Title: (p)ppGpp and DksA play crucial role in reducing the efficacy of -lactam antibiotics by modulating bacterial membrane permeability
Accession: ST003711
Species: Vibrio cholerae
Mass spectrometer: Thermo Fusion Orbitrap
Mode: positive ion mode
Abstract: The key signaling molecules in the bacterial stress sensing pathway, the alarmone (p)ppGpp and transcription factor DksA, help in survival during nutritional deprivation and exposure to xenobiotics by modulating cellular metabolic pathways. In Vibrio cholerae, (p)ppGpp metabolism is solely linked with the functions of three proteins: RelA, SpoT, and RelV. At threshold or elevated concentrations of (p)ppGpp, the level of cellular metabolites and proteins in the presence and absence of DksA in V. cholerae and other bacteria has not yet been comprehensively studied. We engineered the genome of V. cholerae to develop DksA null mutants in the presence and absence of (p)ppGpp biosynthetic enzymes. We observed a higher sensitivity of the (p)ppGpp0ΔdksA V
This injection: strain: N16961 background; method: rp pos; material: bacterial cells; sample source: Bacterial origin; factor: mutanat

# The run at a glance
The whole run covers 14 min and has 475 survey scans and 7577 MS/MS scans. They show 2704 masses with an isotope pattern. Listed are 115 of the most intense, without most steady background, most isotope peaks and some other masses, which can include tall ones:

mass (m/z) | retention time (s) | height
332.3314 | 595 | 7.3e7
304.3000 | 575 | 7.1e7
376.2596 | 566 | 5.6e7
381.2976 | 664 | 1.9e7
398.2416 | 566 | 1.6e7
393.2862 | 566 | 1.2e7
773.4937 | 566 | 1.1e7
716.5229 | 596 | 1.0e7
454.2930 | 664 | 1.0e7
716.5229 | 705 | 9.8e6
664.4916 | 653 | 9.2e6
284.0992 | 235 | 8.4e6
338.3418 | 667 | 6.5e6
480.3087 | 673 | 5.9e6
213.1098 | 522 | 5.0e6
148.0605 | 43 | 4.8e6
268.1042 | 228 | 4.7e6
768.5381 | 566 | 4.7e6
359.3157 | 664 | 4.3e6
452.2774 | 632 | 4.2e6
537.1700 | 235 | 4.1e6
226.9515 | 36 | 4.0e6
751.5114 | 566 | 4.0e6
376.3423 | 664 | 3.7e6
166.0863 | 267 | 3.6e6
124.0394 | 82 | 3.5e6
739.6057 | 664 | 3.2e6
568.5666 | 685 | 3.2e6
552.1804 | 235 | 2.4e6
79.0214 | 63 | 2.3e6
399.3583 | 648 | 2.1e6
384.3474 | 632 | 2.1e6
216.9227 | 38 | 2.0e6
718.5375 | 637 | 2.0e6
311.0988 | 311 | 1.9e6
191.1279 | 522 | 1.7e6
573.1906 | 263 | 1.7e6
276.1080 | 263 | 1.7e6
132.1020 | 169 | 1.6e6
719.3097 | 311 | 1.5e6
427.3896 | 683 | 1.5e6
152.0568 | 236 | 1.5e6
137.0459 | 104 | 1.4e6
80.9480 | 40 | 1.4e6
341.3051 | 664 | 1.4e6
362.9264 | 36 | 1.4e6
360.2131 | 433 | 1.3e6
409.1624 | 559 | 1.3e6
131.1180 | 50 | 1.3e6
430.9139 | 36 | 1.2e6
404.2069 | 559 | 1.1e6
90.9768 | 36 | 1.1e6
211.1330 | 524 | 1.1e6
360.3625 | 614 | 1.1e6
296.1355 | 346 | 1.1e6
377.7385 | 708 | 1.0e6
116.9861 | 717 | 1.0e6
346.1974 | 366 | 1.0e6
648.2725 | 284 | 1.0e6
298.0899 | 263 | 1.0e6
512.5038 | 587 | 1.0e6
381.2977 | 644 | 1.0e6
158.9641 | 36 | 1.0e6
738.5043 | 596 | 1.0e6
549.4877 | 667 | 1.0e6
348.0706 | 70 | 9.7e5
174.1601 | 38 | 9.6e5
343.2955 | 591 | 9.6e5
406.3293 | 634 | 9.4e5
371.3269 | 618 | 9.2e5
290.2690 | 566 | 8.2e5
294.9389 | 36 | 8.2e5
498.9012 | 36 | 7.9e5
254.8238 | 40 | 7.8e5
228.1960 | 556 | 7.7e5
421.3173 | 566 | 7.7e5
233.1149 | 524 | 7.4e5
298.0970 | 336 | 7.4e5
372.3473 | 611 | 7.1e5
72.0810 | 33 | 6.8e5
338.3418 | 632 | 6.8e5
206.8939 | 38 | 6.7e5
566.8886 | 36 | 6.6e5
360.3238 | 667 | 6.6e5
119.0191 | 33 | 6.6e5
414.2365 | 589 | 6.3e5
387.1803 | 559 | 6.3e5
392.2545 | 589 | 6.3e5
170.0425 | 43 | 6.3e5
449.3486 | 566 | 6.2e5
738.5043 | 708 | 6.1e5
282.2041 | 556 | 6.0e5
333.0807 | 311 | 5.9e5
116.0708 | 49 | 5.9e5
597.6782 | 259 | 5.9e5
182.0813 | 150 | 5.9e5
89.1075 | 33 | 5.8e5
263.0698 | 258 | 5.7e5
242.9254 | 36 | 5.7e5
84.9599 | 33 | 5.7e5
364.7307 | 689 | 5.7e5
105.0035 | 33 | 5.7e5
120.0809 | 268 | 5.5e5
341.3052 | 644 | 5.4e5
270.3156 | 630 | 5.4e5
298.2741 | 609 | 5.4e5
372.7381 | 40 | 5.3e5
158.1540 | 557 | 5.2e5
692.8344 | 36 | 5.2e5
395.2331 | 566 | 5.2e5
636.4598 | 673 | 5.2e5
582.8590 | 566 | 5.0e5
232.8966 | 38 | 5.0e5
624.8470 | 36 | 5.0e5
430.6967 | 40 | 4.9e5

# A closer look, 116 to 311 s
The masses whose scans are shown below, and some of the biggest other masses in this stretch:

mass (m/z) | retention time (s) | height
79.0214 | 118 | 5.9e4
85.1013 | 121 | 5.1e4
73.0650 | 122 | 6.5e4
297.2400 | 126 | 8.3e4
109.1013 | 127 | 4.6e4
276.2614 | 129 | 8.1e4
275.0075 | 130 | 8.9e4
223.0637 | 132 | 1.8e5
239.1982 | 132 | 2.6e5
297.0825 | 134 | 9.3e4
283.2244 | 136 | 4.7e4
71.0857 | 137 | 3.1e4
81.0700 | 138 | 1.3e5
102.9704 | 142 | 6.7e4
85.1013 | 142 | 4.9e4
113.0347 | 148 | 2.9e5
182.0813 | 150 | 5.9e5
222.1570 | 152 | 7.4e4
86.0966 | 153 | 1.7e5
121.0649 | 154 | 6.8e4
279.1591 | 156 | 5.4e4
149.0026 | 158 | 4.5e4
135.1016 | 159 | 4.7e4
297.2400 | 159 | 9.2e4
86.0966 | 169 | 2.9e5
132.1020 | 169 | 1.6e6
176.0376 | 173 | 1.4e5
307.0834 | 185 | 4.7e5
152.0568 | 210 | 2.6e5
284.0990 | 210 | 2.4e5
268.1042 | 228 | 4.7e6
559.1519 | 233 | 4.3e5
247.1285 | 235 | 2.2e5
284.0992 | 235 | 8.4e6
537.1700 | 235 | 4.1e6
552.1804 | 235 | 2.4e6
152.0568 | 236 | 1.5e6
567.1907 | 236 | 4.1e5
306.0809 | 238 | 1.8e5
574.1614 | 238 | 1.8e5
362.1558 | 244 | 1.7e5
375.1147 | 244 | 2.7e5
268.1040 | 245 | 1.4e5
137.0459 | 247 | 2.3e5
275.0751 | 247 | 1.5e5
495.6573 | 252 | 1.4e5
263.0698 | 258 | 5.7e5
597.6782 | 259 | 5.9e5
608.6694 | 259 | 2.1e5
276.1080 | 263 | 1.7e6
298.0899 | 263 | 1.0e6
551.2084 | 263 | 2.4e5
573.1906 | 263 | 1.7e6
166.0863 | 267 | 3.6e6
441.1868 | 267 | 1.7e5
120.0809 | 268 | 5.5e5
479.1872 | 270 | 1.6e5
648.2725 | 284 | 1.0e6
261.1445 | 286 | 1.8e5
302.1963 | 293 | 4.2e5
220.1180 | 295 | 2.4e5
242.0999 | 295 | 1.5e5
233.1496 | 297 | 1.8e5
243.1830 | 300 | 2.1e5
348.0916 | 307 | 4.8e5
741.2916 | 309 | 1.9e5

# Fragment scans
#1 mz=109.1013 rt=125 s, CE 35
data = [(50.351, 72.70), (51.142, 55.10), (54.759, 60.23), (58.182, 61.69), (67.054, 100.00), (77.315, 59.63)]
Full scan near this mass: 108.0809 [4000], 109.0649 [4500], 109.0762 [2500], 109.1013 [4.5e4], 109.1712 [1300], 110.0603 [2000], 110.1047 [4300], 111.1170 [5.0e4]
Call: Ion formula C8H13+; adduct and structure open. A better scan would help confirm this. Much of the strong signal is not assigned to this ion.

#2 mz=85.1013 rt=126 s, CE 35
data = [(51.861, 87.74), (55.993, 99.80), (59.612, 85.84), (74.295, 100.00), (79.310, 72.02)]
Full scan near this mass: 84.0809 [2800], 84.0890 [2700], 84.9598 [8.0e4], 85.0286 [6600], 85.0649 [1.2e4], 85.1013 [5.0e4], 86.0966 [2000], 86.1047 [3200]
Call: Tentative composition C6H13+. A better scan would help confirm this. Much of the strong signal is not assigned to this ion. The spectrum may be mixed.

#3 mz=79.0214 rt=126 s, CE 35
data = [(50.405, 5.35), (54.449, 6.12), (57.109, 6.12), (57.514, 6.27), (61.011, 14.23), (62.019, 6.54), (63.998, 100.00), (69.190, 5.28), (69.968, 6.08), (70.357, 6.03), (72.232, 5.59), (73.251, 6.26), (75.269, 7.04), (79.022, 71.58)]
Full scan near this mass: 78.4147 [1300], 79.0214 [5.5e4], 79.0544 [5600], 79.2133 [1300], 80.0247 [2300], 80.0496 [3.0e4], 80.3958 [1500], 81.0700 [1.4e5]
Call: [M+H]+ of C2H6OS: Dimethyl sulfoxide, C[S+](C)[O-]. Confidence 0.90.
Candidates for C2H6OS [M+H]+, with the chance of each:
  Dimethyl sulfoxide, C[S+](C)[O-]: 90%
  something else: 10%
Peaks:
  79.022: C2H7OS+ (precursor)
  61.011: C2H5S+ (loss of H2O)

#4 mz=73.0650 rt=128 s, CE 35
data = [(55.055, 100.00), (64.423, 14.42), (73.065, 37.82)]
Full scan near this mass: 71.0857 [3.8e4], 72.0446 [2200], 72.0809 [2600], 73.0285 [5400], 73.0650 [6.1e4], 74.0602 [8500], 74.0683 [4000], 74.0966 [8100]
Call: Ion formula C4H9O+; adduct and structure open. A better scan would help confirm this. Confidence 0.96.
Candidates for C4H8O [M+H]+, with the chance of each:
  2-methylpropanal, CC(C)C=O: 13%
  Butanone, CCC(C)=O: 7%
  Butanal, CCCC=O: 4%
  something else: 76%
Peaks:
  73.065: C4H9O+ (precursor)
  55.055: C4H7+ (loss of H2O)

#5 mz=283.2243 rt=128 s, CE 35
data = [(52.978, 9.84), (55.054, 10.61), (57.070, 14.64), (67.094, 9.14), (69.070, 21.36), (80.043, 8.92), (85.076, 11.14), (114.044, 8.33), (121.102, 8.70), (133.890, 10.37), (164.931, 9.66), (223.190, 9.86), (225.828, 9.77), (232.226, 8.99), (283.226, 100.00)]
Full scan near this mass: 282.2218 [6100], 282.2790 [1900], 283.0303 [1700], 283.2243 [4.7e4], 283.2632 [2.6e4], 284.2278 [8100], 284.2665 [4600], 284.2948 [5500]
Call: Ion formula C15H32NaO3+; adduct and structure open. This ion alone may not settle the call.

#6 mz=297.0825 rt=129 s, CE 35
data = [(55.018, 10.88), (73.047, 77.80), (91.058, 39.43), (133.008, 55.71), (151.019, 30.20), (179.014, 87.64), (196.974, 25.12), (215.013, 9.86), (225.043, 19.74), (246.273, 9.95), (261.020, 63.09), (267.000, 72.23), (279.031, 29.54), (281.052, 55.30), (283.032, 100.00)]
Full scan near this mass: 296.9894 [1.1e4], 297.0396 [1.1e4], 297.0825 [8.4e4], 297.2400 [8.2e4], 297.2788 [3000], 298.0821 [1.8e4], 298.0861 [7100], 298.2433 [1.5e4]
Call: Reads as siloxane background ion. A better scan would help confirm this. Confidence 0.93. The spectrum may be mixed.

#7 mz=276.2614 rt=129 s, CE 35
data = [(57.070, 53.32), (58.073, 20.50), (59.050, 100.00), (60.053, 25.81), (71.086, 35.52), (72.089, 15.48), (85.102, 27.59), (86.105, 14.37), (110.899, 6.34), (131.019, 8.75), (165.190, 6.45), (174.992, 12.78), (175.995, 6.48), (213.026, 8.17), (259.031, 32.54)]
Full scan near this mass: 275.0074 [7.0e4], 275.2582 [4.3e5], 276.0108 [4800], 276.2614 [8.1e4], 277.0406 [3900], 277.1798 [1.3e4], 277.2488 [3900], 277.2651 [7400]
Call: Ion C16H35O3+, likely [M+H]+ of C16H34O3; structure open. What was isolated is the M+1 isotope of that ion. Confidence 0.93.

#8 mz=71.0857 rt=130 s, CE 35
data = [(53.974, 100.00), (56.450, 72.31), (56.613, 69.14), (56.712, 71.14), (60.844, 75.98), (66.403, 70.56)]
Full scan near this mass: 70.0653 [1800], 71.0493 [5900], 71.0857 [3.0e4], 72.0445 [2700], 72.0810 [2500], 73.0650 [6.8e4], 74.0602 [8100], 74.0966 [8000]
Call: Ion formula C5H11+; adduct and structure open. Possibly formed in the source. Much of the strong signal is not assigned to this ion.

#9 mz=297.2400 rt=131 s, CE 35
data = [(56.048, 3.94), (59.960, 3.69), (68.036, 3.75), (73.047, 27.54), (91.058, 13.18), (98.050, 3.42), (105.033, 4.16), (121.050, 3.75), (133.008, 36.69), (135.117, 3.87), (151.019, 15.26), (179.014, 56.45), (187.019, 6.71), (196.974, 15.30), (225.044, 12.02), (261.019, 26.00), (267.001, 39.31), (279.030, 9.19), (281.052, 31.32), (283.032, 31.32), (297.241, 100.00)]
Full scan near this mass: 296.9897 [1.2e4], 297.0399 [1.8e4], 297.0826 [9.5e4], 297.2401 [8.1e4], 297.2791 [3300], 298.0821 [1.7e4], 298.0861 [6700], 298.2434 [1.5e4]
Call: Reads as siloxane background ion. A better scan would help confirm this. Confidence 0.93. The spectrum may be mixed.

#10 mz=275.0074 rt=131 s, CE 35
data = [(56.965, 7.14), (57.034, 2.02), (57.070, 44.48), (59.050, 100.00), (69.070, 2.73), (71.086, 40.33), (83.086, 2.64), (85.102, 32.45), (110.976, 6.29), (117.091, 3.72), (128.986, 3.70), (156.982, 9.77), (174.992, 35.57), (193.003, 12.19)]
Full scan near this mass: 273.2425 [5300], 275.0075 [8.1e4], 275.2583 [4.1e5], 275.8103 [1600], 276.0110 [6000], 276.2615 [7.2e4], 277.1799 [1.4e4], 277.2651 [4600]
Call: Formula candidates: C6H13O8P2+ 0.19. Small ions: 71.086 C5H11+, 59.050 C3H7O+, 57.070 C4H9+. The spectrum may be mixed.

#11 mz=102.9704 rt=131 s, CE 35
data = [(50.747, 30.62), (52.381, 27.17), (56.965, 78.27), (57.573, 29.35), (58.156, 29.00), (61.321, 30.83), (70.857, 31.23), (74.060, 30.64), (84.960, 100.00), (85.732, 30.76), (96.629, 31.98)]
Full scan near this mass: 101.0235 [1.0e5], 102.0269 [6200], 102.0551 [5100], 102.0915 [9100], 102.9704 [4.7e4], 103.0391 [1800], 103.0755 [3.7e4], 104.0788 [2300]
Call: Reads as inorganic or metal-containing ion. A better scan would help confirm this. Confidence 0.78.

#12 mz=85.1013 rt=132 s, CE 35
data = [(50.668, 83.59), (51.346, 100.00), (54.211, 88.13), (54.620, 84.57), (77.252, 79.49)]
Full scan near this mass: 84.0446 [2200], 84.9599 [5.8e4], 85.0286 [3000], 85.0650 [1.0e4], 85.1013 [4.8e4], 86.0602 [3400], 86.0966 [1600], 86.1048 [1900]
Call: Tentative composition C6H13+. A better scan would help confirm this. Much of the strong signal is not assigned to this ion. The spectrum may be mixed.

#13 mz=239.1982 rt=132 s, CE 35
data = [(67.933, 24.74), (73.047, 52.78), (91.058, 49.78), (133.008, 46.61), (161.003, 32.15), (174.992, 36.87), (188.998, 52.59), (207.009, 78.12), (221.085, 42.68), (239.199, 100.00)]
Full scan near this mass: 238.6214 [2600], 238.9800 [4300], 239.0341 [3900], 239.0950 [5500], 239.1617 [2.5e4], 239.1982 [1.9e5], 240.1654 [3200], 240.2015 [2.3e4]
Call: Reads as siloxane background ion. A better scan would help confirm this. Confidence 0.93.

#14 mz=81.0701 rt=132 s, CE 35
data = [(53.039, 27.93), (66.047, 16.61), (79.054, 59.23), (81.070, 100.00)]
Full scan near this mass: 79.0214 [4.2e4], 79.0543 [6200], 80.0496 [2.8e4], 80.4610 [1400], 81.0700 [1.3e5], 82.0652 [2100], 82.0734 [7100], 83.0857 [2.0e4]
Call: Ion formula C6H9+; adduct and structure open.

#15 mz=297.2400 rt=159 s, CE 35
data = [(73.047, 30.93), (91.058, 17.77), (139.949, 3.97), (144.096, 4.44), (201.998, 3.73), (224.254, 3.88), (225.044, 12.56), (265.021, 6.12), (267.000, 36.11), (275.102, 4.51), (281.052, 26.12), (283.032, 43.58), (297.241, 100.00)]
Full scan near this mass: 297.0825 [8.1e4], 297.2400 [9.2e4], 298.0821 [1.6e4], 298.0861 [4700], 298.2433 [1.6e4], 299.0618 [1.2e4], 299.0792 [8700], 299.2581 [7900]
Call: Ion formula C16H34NaO3+; adduct and structure open. This ion alone may not settle the call. Much of the strong signal is not assigned to this ion.

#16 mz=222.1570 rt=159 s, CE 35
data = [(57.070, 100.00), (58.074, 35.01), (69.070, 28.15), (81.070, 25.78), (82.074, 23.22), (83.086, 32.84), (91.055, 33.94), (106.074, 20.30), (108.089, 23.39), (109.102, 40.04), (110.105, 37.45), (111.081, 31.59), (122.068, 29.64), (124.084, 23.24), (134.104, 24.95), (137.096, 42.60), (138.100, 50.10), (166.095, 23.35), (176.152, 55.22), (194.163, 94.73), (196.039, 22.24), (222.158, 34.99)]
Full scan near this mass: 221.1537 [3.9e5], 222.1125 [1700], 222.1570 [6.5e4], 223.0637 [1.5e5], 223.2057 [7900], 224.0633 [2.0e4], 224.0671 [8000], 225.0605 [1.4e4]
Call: Ion formula C14H21O2+; adduct and structure open. What was isolated is the M+1 isotope of that ion.

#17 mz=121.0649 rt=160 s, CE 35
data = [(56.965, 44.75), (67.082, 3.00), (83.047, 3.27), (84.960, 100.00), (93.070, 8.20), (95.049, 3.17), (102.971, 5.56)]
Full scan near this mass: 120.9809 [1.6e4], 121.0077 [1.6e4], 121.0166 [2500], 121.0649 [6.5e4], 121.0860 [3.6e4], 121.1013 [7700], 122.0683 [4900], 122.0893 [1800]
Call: Tentative composition C8H9O+. This spectrum alone may not be enough to confirm it. Much of the strong signal is not assigned to this ion. The spectrum may be mixed.

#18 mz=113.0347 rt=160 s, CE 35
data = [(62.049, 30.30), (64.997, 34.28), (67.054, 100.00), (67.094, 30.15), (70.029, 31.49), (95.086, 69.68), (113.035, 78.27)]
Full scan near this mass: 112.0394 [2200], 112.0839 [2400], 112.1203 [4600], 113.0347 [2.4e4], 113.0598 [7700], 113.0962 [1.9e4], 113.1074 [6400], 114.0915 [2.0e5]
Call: Ion formula C4H5N2O2+; adduct and structure open. A better scan would help confirm this. Much of the strong signal is not assigned to this ion. The spectrum may be mixed.

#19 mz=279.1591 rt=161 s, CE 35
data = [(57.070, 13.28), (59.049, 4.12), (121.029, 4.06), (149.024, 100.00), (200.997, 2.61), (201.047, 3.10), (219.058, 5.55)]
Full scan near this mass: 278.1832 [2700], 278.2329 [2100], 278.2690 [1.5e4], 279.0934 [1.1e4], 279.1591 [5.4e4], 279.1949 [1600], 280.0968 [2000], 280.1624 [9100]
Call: [M+H]+ of C16H22O4; probably Dibutyl phthalate, CCCCOC(=O)c1ccccc1C(=O)OCCCC or a near isomer. Confidence 0.82. Class: Benzene and substituted derivatives.
Peaks:
  149.024: C8H5O3+ (loss of C8H18O)
  121.029: C7H5O2+ (loss of C9H18O2)
  59.049: C3H7O+
  57.070: C4H9+

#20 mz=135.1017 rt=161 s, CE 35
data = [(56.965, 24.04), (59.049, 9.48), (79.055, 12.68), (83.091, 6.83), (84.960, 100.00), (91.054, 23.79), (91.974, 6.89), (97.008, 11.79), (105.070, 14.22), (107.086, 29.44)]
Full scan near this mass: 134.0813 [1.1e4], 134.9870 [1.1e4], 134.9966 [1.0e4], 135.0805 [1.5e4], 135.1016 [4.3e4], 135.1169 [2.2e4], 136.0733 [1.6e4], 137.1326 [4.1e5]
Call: Tentative composition C6H15O3+. Much of the strong signal is not assigned to this ion. The spectrum may be mixed.

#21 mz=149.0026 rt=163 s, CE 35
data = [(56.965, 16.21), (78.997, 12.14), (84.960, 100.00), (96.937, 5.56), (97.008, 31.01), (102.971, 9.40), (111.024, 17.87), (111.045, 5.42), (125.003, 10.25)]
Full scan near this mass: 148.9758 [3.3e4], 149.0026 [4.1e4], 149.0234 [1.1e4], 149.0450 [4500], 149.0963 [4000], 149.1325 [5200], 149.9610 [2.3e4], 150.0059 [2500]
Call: Reads as calcium adduct ion (CaC5H5N2O+). Confidence 0.70. The spectrum may be mixed.

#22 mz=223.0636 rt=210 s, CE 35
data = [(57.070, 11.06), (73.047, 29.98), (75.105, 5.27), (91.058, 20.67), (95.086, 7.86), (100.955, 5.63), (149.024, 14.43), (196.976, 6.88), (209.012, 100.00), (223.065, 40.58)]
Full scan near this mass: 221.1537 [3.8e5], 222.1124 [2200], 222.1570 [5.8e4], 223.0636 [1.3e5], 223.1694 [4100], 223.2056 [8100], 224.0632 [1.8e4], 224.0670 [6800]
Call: Reads as metal adduct ion. Confidence 0.55.

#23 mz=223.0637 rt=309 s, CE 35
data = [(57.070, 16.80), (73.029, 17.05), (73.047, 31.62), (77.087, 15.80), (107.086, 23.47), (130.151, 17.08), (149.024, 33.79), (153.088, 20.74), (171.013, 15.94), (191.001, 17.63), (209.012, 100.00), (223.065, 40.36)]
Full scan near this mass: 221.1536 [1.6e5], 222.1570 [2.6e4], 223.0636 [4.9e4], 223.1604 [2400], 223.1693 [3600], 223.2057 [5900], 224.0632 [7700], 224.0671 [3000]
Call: Small ions: 107.086 C8H11+, 73.029 C3H5O2+, 57.070 C4H9+.

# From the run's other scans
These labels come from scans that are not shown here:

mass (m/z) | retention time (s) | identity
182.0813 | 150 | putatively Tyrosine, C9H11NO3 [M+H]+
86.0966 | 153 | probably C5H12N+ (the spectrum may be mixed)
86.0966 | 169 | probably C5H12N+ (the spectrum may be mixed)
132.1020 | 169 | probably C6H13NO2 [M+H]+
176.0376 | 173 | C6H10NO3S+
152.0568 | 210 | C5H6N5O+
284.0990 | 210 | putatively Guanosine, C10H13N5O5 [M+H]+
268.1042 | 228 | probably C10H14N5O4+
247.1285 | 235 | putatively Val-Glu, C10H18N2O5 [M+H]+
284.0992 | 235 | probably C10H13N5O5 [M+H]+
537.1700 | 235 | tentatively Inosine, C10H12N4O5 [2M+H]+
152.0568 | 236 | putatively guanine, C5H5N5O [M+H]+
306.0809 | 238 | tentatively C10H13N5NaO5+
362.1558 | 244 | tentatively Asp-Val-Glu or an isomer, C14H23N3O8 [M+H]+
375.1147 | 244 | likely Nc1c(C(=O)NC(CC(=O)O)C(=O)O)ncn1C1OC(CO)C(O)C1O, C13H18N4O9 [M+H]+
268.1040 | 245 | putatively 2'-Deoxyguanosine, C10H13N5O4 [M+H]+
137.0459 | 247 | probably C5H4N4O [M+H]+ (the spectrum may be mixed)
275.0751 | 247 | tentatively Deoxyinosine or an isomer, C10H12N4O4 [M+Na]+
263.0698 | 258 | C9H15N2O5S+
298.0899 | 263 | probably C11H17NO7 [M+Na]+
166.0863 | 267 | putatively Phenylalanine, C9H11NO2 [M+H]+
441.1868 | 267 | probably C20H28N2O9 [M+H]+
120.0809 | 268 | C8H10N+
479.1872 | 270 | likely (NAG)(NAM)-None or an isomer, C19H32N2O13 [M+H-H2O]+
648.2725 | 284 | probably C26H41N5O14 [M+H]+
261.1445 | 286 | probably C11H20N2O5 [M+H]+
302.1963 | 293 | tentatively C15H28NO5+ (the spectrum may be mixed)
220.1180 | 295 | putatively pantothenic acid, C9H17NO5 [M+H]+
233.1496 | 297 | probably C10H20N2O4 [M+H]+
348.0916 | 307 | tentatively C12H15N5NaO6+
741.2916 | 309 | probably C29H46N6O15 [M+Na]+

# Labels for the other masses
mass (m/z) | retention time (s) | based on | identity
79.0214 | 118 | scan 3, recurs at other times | Dimethyl sulfoxide, C2H6OS [M+H]+, usually a lab contaminant (perhaps background, or a peak's tail)
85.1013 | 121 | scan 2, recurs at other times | tentatively C6H13+ (the spectrum may be mixed) (perhaps background, or a peak's tail)
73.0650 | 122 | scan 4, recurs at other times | probably C4H9O+ (perhaps background, or a peak's tail)
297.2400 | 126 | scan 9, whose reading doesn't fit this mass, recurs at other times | unlabelled (perhaps background, or a peak's tail)
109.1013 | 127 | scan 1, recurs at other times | probably C8H13+ (the spectrum may be mixed) (perhaps background, or a peak's tail)
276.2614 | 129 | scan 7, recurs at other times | perhaps an isotope peak of C16H35O3+ (perhaps background, or a peak's tail)
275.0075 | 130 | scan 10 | unlabelled
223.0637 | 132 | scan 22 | probably a metal adduct ion
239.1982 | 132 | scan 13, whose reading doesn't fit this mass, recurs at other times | unlabelled (perhaps background, or a peak's tail)
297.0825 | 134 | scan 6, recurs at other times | probably a siloxane background ion (perhaps background, or a peak's tail)
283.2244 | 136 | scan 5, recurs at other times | probably C15H32NaO3+ (perhaps background, or a peak's tail)
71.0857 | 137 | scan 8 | probably C5H11+ (the spectrum may be mixed)
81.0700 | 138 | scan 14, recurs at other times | probably C6H9+ (perhaps background, or a peak's tail)
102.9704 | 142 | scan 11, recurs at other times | probably an inorganic or metal-containing ion (perhaps background, or a peak's tail)
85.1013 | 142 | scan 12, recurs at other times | tentatively C6H13+ (the spectrum may be mixed) (perhaps background, or a peak's tail)
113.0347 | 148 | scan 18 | probably C4H5N2O2+ (the spectrum may be mixed)
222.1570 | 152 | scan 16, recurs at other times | perhaps an isotope peak of C14H21O2+ (perhaps background, or a peak's tail)
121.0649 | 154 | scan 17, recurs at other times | tentatively C8H9O+ (the spectrum may be mixed) (perhaps background, or a peak's tail)
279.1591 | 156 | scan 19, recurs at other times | likely Dibutyl phthalate or an isomer, C16H22O4 [M+H]+, usually a lab contaminant (perhaps background, or a peak's tail)
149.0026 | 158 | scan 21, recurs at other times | probably a calcium adduct ion (perhaps background, or a peak's tail)
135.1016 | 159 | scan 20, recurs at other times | tentatively C6H15O3+ (the spectrum may be mixed) (perhaps background, or a peak's tail)
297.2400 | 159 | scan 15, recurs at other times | probably C16H34NaO3+ (the spectrum may be mixed) (perhaps background, or a peak's tail)
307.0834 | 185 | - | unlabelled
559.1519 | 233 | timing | probably [2M+Na]+ of the molecule that gives 537.1700 (tentatively Inosine)
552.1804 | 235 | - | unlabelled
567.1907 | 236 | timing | probably [2M+H]+ of the molecule that gives 284.0992 (C10H13N5O5)
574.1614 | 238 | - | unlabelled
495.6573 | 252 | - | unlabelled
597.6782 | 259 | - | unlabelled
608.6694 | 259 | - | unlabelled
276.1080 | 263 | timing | probably [M+H]+ of the molecule that gives 298.0899 (C11H17NO7)
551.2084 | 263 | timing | probably [2M+H]+ of the molecule that gives 298.0899 (C11H17NO7)
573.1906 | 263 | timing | probably [2M+Na]+ of the molecule that gives 298.0899 (C11H17NO7)
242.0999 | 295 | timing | probably [M+Na]+ of the molecule that gives 220.1180 (putatively pantothenic acid)
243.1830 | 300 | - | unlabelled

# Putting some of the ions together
- At 235 s, 2 masses probably come from one molecule, tentatively Inosine (C10H12N4O5): 537.1700 [2M+H]+ and 559.1519 [2M+Na]+.
- At 235 s, 2 masses probably come from one molecule, C10H13N5O5: 284.0992 [M+H]+ and 567.1907 [2M+H]+.
- At 263 s, 4 masses probably come from one molecule, C11H17NO7: 298.0899 [M+Na]+, 276.1080 [M+H]+, 551.2084 [2M+H]+ and 573.1906 [2M+Na]+.
- At 295 s, 2 masses probably come from one molecule, putatively pantothenic acid (C9H17NO5): 220.1180 [M+H]+ and 242.0999 [M+Na]+.